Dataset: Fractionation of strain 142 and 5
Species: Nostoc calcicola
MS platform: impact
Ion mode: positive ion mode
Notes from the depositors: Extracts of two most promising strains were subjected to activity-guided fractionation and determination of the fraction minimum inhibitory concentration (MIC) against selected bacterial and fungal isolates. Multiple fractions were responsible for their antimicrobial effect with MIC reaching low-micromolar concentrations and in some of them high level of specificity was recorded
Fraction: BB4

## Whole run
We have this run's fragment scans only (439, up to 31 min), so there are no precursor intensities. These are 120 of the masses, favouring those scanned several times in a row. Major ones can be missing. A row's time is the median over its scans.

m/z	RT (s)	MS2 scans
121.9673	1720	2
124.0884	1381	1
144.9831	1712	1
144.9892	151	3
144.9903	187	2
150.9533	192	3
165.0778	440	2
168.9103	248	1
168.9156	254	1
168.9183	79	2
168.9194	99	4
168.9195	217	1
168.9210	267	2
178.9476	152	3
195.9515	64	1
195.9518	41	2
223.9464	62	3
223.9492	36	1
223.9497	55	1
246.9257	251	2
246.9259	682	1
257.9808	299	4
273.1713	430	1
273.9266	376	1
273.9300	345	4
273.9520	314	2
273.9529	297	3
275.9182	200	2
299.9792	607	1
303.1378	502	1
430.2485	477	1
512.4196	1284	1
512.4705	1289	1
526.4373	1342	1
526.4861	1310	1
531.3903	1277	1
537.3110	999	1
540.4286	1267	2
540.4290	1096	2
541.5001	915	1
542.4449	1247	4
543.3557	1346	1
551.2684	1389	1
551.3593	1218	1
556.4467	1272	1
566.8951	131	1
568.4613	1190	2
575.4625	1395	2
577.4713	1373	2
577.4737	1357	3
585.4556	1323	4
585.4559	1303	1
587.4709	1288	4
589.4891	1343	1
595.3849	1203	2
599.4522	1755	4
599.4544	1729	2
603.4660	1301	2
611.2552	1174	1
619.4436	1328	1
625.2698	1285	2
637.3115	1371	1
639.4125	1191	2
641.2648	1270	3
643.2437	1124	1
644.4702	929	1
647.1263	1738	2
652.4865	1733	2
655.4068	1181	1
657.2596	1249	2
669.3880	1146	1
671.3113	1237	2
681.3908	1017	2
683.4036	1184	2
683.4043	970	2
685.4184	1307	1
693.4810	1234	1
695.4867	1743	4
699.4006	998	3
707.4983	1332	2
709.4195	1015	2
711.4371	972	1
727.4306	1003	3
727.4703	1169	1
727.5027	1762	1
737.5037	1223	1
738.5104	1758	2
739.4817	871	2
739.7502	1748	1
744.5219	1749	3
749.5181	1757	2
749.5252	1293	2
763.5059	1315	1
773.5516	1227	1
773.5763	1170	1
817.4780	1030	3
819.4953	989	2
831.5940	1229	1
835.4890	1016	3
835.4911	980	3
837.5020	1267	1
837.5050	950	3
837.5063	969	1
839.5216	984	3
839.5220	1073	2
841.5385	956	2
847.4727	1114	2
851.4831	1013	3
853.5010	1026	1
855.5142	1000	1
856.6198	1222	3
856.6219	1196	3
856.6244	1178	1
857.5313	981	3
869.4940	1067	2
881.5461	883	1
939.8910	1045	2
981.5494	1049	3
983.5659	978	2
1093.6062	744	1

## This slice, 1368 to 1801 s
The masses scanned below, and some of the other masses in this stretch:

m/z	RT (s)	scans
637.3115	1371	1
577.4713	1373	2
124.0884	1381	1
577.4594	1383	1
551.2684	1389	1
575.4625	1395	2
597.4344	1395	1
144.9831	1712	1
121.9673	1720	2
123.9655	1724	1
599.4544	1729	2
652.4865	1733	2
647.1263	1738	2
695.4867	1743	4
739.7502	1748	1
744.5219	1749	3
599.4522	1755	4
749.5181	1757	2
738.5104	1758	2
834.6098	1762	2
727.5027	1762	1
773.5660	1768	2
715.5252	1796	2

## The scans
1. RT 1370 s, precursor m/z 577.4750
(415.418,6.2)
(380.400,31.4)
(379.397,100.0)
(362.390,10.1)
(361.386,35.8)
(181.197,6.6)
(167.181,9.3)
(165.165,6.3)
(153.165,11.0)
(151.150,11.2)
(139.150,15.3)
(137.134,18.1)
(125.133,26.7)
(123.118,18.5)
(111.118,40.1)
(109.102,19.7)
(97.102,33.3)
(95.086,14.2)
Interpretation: Tentatively CC(O)CCCCCCCCCCCCCCCCCCCCCC(O)CCOC1OC(CO)C(O)C(O)C1O or a related isomer (C32H64O8, [M+H]+). (p = 0.60). Likely class: Fatty Acyls.
Ranked candidates for C32H64O8 [M+H]+:
CC(O)CCCCCCCCCCCCCCCCCCCCCC(O)CCOC1OC(CO)C(O)C(O)C1O, p=0.25
not listed, p=0.75
Assigned peaks:
95.086 C7H11+
97.102 C7H13+
109.102 C8H13+
111.118 C8H15+
123.118 C9H15+
125.133 C9H17+
137.134 C10H17+
139.150 C10H19+
151.150 C11H19+
153.165 C11H21+
165.165 C12H21+
167.181 C12H23+
181.197 C13H25+
379.397 C26H51O+
415.418 C26H55O3+

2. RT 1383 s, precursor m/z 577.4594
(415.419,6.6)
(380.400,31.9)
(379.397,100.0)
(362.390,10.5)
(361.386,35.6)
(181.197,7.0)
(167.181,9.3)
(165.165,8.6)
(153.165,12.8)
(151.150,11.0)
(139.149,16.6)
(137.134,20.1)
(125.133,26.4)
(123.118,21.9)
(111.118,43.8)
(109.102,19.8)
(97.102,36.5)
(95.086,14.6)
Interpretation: By mass alone: 167.181 C12H23+, 153.165 C11H21+, 151.150 C11H19+, 139.149 C10H19+, 125.133 C9H17+, 123.118 C9H15+, 111.118 C8H15+, 97.102 C7H13+.

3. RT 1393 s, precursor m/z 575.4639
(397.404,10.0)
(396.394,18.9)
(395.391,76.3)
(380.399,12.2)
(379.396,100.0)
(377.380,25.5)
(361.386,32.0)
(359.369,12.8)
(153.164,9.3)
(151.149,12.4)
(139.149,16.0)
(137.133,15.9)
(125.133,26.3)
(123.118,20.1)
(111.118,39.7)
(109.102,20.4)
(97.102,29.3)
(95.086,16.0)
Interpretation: By mass alone: 153.164 C11H21+, 139.149 C10H19+, 125.133 C9H17+, 111.118 C8H15+, 97.102 C7H13+.

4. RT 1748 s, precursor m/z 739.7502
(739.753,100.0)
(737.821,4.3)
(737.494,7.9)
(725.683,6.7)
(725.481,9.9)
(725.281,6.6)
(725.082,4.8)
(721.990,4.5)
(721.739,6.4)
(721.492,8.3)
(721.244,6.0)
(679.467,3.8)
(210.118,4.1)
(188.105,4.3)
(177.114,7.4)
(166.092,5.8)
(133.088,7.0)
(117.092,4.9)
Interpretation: Losses from the precursor: H2O to 721.739.

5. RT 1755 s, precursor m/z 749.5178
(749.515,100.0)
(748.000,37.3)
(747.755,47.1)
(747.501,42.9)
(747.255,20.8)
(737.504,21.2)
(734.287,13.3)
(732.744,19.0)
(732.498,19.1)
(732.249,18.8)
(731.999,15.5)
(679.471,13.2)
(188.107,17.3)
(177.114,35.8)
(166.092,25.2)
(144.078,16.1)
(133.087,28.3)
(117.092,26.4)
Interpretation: Losses from the precursor: NH3 to 732.498.

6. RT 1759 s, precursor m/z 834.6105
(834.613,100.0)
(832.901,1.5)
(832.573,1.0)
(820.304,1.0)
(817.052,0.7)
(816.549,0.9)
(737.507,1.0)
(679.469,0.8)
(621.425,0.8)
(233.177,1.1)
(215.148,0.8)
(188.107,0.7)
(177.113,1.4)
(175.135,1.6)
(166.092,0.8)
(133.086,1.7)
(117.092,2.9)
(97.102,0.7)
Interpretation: By mass alone: 97.102 C7H13+.

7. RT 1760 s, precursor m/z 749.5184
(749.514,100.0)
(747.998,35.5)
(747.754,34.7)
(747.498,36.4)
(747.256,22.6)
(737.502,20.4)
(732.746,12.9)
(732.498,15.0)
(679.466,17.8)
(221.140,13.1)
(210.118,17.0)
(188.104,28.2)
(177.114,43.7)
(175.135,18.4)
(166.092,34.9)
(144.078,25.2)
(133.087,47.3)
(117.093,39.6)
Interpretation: Losses from the precursor: NH3 to 732.498.

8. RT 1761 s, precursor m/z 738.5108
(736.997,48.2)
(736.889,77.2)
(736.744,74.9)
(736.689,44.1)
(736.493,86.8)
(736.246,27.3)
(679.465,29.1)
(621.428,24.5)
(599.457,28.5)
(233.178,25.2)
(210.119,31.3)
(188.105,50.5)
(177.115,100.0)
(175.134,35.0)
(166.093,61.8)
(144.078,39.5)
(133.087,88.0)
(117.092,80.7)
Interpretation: No confident match or formula.

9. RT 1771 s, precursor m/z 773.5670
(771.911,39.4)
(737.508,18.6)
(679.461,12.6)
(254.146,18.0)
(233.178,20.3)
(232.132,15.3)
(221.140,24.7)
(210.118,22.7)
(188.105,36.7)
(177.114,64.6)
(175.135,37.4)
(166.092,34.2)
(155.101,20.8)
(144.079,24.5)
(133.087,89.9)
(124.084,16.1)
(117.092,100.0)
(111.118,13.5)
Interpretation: Likely formula C39H80O14 ([M+H]+, ion C39H81O14+). (p = 0.78). Likely class: Organooxygen compounds.
Assigned peaks:
111.118 C8H15+
117.092 C6H13O2+
175.135 C9H19O3+

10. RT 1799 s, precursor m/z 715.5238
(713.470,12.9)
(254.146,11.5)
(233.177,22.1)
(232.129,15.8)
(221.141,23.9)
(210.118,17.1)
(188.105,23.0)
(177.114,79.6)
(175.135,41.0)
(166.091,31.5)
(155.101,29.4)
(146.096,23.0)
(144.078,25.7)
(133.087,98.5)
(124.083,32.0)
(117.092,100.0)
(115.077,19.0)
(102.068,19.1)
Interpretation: Likely formula C36H74O13 ([M+H]+, ion C36H75O13+). (p = 0.94).
Assigned peaks:
115.077 C6H11O2+
117.092 C6H13O2+
175.135 C9H19O3+

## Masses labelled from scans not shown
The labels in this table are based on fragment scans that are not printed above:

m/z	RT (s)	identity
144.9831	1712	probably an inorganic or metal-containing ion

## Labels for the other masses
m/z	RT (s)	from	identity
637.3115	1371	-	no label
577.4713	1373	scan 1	tentatively CC(O)CCCCCCCCCCCCCCCCCCCCCC(O)CCOC1OC(CO)C(O)C(O)C1O or an isomer, C32H64O8 [M+H]+
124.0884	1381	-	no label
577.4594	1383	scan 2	no label
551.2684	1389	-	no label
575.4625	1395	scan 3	no label
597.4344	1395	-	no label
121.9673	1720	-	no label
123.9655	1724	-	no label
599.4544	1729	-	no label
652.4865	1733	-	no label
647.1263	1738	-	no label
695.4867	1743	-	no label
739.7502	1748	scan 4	no label
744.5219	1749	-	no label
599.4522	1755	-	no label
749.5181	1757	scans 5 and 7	no label
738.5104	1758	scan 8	no label
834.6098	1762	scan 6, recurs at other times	no label (perhaps background, or a peak's tail)
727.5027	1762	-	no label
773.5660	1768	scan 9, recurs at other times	probably C39H80O14 [M+H]+ (perhaps background, or a peak's tail)
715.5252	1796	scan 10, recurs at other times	probably C36H74O13 [M+H]+ (perhaps background, or a peak's tail)